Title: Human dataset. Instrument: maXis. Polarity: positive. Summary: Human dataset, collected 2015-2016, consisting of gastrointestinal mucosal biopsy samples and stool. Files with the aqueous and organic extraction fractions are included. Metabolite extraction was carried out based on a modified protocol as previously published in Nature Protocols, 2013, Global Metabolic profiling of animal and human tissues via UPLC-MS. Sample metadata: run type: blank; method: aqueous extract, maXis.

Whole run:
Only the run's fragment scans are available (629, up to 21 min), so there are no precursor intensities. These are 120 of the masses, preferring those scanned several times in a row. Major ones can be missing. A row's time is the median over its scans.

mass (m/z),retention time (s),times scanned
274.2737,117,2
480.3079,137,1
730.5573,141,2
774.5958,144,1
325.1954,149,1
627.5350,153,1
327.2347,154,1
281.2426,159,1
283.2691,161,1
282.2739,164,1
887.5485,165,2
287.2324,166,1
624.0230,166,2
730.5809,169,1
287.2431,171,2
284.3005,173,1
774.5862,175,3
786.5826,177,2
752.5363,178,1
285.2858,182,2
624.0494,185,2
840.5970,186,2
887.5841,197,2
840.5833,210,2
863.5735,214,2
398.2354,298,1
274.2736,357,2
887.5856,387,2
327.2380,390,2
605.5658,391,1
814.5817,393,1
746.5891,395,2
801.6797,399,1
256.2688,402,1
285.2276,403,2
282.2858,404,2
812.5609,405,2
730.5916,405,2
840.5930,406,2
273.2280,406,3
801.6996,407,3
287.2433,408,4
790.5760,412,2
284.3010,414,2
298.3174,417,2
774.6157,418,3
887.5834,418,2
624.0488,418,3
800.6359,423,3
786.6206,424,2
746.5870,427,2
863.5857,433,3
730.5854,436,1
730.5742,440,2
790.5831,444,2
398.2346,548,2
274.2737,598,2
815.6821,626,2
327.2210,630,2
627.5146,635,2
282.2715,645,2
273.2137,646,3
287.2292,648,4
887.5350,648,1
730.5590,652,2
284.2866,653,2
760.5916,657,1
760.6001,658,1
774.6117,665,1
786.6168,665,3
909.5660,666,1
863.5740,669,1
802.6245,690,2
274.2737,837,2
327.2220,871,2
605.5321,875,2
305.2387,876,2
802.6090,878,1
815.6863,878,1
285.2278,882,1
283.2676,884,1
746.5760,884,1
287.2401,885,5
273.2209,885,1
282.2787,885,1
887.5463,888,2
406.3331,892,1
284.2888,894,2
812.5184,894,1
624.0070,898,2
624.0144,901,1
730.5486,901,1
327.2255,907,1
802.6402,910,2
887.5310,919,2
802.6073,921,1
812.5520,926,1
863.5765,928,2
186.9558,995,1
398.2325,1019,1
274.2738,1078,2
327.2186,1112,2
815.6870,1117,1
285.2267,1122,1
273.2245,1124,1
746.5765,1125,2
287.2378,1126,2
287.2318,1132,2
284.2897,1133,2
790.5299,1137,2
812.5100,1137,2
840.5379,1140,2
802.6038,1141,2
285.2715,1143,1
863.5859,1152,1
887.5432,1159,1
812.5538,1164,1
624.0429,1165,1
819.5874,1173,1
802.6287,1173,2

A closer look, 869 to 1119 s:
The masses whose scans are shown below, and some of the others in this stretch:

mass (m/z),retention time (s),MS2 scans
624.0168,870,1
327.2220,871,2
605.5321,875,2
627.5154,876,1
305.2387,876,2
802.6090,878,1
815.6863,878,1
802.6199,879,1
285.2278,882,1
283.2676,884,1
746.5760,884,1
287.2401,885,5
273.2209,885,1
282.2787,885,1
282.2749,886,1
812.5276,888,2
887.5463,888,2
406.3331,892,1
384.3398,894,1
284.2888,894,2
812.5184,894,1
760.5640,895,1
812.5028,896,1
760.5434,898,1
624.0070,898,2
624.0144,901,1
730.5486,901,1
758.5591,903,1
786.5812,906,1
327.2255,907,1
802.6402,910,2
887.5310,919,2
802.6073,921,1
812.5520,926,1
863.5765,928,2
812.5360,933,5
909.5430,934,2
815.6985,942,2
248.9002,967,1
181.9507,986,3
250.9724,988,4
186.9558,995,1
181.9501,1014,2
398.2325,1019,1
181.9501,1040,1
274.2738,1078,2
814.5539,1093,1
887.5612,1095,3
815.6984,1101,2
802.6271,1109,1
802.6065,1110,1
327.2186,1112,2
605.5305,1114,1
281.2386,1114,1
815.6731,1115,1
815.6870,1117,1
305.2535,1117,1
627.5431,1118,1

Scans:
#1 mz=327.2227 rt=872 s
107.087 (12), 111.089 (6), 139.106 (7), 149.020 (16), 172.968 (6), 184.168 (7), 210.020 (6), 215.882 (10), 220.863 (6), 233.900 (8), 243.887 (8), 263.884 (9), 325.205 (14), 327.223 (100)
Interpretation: Unassigned.

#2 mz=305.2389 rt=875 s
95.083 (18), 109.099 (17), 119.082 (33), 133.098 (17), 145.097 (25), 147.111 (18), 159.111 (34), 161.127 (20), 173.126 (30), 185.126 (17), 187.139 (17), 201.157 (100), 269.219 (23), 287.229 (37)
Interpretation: Precursor loses H2O to 287.229, 2 H2O to 269.219.

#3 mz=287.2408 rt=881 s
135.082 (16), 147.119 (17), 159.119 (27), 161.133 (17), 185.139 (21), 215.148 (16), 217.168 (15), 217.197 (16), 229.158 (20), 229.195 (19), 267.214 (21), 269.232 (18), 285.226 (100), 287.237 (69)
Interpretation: Precursor loses H2O to 269.232. Candidate ion formulas, none certain: C17H35OS+ 0.14.

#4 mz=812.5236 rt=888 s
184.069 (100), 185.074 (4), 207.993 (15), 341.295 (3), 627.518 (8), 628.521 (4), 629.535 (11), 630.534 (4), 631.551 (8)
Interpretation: Best ion formula, uncertain: C47H75NO8P+.

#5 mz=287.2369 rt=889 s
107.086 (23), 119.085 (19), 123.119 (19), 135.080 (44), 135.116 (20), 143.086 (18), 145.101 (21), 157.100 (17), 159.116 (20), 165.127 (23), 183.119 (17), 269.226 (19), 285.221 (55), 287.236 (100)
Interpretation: Composition C20H31O+; not identified further. Confidence 0.99.
Fragment ions:
- 287.236: C20H31O+ precursor
- 269.226: C20H29+ (H2O lost)
- 165.127: C11H17O+
- 159.116: C12H15+
- 157.100: C12H13+
- 145.101: C11H13+
- 143.086: C11H11+
- 135.116: C10H15+
- 135.080: C9H11O+
- 119.085: C9H11+
- 107.086: C8H11+

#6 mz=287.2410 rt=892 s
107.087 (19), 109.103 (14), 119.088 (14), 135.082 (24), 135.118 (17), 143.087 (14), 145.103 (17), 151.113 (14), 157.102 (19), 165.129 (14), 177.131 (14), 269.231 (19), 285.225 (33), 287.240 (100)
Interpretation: Precursor loses H2O to 269.231. Candidate ion formulas, none certain: C17H35OS+ 0.09.

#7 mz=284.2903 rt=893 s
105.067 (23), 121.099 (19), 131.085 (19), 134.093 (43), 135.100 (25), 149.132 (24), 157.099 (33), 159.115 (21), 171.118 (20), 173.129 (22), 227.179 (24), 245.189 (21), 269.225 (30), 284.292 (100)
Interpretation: Unassigned.

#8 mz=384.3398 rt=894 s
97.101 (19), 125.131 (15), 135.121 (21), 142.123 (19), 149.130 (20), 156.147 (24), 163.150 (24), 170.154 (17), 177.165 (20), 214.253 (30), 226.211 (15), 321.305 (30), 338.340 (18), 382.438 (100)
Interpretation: Small ions: 125.131 C9H17+, 97.101 C7H13+.

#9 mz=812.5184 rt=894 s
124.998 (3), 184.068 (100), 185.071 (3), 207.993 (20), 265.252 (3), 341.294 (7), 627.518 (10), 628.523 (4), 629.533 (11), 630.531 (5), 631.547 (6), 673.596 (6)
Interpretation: Best ion formula, uncertain: C47H75NO8P+. Some main peaks are unassigned, so the spectrum may be mixed.

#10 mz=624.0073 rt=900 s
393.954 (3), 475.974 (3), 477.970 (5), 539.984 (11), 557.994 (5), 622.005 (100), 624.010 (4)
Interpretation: Likely inorganic or metal-containing ion. Confidence 0.80.

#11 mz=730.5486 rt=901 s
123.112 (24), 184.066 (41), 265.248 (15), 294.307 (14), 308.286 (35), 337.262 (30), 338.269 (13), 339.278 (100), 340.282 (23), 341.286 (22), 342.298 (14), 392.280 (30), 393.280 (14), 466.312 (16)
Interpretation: No annotation.

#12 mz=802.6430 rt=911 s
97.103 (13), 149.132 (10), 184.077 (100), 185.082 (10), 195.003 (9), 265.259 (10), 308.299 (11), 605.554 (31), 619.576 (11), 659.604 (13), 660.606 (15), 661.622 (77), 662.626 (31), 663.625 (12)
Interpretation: Precursor loses C2H8NO4P to 661.622.

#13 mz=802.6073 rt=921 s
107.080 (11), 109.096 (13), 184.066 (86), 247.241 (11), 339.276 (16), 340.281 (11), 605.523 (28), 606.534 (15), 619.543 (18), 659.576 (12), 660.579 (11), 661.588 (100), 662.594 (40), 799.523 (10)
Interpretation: Precursor loses C2H8NO4P to 661.588. Small ions: 107.080 C3H11N2O2+.

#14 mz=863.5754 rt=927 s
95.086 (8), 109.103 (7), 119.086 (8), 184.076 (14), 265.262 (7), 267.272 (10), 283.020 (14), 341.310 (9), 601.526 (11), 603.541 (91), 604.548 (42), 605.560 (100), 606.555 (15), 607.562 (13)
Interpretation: Small ions: 119.086 C9H11+, 95.086 C7H11+.

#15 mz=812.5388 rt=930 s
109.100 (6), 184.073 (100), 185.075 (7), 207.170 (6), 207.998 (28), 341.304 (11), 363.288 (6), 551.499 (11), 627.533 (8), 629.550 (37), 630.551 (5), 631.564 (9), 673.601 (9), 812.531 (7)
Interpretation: Likely the lipid PS 38:4 (C44H78NO10P, [M+H]+). Confidence 0.74.
Fragment ions:
- 631.564: C41H75O4+
- 629.550: C41H73O4+
- 627.533: C41H71O4+
- 551.499: C35H67O4+
- 363.288: C23H39O3+
- 341.304: C21H41O3+
- 207.998: C5H7NO6P+
- 184.073: C5H15NO4P+
- 109.100: C8H13+

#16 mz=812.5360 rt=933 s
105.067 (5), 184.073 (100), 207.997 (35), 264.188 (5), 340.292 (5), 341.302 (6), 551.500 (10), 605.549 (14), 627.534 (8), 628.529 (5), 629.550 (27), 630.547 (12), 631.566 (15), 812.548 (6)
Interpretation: Best ion formula, uncertain: C44H79NO10P+. Confidence 0.57.
Fragment ions:
- 812.548: C44H79NO10P+ precursor
- 631.566: C41H75O4+
- 630.547: C40H72NO4+
- 629.550: C41H73O4+
- 628.529: C40H70NO4+
- 627.534: C41H71O4+
- 605.549: C39H73O4+
- 551.500: C35H67O4+
- 341.302: C21H41O3+
- 184.073: C5H15NO4P+

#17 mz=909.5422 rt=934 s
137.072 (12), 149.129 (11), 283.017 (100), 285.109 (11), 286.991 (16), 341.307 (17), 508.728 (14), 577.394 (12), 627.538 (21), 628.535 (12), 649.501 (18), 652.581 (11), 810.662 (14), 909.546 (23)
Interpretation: Likely the lipid PI 38:4 (C47H83O13P, [M+Na]+). Confidence 0.74.
Fragment ions:
- 909.546: C47H83NaO13P+ precursor
- 627.538: C41H71O4+
- 286.991: C8H9NaO8P+

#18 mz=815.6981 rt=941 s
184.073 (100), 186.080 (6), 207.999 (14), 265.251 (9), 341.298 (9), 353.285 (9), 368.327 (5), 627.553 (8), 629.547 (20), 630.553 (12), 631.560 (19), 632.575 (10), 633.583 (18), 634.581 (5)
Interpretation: Lipid: SM 42:1;O2 (C47H95N2O6P, [M+H]+).
Fragment ions:
- 632.575: C37H79NO4P+
- 353.285: C25H37O+
- 265.251: C18H33O+
- 207.999: C5H7NO6P+
- 184.073: C5H15NO4P+

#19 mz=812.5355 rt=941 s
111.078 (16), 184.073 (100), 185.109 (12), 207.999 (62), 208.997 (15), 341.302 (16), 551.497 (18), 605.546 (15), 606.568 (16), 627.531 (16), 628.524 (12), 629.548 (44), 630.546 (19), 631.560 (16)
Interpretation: A weak lead: PS 38:4, C44H78NO10P, [M+H]+. Confidence 0.57.
Fragment ions:
- 630.546: C40H72NO4+
- 629.548: C41H73O4+
- 627.531: C41H71O4+
- 605.546: C39H73O4+
- 341.302: C21H41O3+
- 207.999: C5H7NO6P+
- 184.073: C5H15NO4P+

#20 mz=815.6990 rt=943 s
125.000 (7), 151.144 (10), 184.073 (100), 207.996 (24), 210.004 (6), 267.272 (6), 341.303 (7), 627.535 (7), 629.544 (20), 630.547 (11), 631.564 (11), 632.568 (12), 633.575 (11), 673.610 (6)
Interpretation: sphingomyelin; SM 42:1;O2; C47H95N2O6P; [M+H]+. Sum composition; the individual chains are not resolved.
Fragment ions:
- 341.303: C21H41O3+
- 184.073: C5H15NO4P+
- 125.000: C2H6O4P+

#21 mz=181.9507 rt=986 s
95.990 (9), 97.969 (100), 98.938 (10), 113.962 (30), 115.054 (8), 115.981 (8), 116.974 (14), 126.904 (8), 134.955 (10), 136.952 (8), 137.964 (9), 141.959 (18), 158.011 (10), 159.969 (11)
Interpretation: Likely inorganic or metal-containing ion. A better scan would help confirm this. Confidence 0.77.

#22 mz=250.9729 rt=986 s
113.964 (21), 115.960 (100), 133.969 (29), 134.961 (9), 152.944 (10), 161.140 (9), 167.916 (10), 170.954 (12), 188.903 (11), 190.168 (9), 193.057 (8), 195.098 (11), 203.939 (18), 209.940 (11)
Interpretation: No confident match or formula.

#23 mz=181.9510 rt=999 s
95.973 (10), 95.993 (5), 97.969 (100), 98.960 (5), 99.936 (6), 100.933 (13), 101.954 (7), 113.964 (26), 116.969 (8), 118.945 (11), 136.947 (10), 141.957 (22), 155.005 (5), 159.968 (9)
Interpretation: Likely inorganic or metal-containing ion. Confidence 0.80.

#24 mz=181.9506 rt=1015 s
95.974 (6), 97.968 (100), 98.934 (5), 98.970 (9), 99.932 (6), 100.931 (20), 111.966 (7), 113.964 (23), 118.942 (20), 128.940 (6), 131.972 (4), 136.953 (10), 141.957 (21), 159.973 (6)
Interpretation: Likely inorganic or metal-containing ion. Confidence 0.80.

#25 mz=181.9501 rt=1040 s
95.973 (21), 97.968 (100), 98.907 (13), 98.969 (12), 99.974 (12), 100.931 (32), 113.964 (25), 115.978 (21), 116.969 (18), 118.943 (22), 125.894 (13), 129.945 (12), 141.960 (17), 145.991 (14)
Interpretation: Likely inorganic or metal-containing ion. A better scan would help confirm this. Confidence 0.78.

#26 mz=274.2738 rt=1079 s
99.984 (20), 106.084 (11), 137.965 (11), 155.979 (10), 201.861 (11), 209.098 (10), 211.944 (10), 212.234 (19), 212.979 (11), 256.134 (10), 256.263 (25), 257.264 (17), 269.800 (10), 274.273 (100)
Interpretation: Best ion formula, uncertain: C16H36NO2+. Some main peaks are unassigned, so the spectrum may be mixed.

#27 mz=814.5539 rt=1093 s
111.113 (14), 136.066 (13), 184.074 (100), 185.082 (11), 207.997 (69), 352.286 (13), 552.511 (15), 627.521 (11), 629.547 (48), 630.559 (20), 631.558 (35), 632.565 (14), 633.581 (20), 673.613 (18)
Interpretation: Fragments are those of a phosphatidylserine. Mass fits PS 38:3, C44H80NO10P, as [M+H]+.
Fragment ions:
- 633.581: C41H77O4+
- 630.559: C37H77NO4P+
- 629.547: C41H73O4+
- 552.511: C38H66NO+
- 352.286: C21H38NO3+
- 185.082: C9H13O4+

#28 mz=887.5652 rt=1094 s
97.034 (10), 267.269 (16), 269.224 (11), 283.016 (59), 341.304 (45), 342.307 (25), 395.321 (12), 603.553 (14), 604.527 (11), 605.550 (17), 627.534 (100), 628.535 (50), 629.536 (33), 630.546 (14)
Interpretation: Ion C47H84O13P+, likely [M+H]+ of C47H83O13P; structure open. Confidence 0.74. Likely class: Glycerophospholipids.
Fragment ions:
- 627.534: C41H71O4+
- 605.550: C39H73O4+
- 341.304: C21H41O3+
- 283.016: C15H8O4P+
- 269.224: C20H29+
- 267.269: C18H35O+

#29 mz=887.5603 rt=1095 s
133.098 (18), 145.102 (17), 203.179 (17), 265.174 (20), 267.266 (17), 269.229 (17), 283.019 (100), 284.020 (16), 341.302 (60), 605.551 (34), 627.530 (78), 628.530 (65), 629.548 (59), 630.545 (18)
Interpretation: Ion C45H85NaO13P+, likely [M+Na]+ of C45H85O13P; structure open. Confidence 0.74. Likely class: Glycerophospholipids.
Fragment ions:
- 341.302: C21H41O3+
- 267.266: C18H35O+
- 203.179: C15H23+
- 145.102: C11H13+

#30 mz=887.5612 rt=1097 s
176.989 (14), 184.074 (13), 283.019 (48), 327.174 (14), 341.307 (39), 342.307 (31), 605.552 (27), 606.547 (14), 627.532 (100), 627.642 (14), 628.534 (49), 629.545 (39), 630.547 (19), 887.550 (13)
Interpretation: Ion C47H84O13P+, likely [M+H]+ of C47H83O13P; structure open. Confidence 0.74. Likely class: Glycerophospholipids.
Fragment ions:
- 627.532: C41H71O4+
- 605.552: C39H73O4+
- 341.307: C21H41O3+
- 283.019: C8H12O9P+

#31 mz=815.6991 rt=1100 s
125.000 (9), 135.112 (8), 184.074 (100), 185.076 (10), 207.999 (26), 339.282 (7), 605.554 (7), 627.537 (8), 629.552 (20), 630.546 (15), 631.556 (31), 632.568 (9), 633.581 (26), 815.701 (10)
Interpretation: sphingomyelin; SM 42:1;O2; C47H95N2O6P; [M+H]+.
Fragment ions:
- 815.701: C47H96N2O6P+ precursor
- 207.999: C5H7NO6P+
- 135.112: C5H15N2O2+
- 125.000: C2H6O4P+

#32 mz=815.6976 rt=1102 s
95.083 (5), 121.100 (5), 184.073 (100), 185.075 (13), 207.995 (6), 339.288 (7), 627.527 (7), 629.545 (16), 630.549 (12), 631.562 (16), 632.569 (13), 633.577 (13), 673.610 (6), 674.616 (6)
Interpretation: SM 42:1;O2, C47H95N2O6P, [M+H]+; sphingomyelin by its class-specific fragments.
Fragment ions:
- 674.616: C40H85NO4P+
- 632.569: C37H79NO4P+
- 339.288: C21H39O3+
- 184.073: C5H15NO4P+
- 121.100: C9H13+

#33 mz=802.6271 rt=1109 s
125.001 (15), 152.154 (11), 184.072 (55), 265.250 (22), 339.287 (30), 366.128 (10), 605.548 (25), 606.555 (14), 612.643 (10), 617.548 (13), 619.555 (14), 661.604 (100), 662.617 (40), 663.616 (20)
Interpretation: Best ion formula, uncertain: C45H89NO8P+. Confidence 0.77. Likely class: Glycerophospholipids.
Fragment ions:
- 662.617: C39H85NO4P+
- 617.548: C40H73O4+
- 612.643: C43H82N+
- 605.548: C39H73O4+
- 339.287: C21H39O3+
- 265.250: C18H33O+
- 184.072: C5H15NO4P+

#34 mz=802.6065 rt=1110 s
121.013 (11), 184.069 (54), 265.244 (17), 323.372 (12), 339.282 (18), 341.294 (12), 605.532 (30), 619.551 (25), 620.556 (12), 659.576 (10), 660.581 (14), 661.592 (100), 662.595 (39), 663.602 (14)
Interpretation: Precursor loses C2H8NO4P to 661.592.

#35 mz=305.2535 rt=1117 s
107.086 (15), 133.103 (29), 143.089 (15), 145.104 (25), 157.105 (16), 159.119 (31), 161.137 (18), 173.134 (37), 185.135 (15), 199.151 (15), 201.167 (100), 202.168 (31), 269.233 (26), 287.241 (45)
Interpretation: Precursor loses 2 H2O to 269.233.

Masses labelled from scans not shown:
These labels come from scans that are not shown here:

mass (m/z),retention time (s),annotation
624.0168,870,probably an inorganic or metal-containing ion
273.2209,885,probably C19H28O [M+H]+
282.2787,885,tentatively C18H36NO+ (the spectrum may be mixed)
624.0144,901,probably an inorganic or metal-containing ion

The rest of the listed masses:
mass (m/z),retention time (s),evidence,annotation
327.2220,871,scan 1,unlabelled
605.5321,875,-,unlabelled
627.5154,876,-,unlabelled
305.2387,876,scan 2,unlabelled
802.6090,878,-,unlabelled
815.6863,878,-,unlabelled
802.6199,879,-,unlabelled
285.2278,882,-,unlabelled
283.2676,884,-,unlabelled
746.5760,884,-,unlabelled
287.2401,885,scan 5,C20H31O+
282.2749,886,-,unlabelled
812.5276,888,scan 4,tentatively C47H75NO8P+
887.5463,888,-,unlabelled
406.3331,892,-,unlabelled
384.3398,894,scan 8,unlabelled
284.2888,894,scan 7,unlabelled
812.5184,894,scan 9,tentatively C47H75NO8P+ (the spectrum may be mixed)
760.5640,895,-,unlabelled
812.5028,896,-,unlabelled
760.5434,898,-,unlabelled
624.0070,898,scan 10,probably an inorganic or metal-containing ion
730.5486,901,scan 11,unlabelled
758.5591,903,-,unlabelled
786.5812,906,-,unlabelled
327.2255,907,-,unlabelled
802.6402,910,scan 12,unlabelled
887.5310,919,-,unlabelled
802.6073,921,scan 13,unlabelled
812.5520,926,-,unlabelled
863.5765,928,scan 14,unlabelled
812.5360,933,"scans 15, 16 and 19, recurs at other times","likely PS 38:4, C44H78NO10P [M+H]+ (perhaps background, or a peak's tail)"
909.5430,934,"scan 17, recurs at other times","likely PI 38:4, C47H83O13P [M+Na]+ (perhaps background, or a peak's tail)"
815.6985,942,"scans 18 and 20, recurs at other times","SM 42:1;O2, C47H95N2O6P [M+H]+ (perhaps background, or a peak's tail)"
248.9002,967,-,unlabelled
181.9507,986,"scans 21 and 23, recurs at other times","probably an inorganic or metal-containing ion (perhaps background, or a peak's tail)"
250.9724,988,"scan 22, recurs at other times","unlabelled (perhaps background, or a peak's tail)"
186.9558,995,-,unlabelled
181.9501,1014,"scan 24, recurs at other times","probably an inorganic or metal-containing ion (perhaps background, or a peak's tail)"
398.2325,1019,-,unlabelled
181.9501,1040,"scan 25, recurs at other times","probably an inorganic or metal-containing ion (perhaps background, or a peak's tail)"
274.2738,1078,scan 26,tentatively C16H36NO2+ (the spectrum may be mixed)
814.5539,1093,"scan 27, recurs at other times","PS 38:3, C44H80NO10P [M+H]+ (perhaps background, or a peak's tail)"
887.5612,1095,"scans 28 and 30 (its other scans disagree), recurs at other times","probably C47H83O13P [M+H]+ (perhaps background, or a peak's tail)"
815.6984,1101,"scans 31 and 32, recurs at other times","SM 42:1;O2, C47H95N2O6P [M+H]+ (perhaps background, or a peak's tail)"
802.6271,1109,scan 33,tentatively C45H89NO8P+
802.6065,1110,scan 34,unlabelled
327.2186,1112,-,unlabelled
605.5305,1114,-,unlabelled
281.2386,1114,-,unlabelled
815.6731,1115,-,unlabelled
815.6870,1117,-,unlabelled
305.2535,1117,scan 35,unlabelled
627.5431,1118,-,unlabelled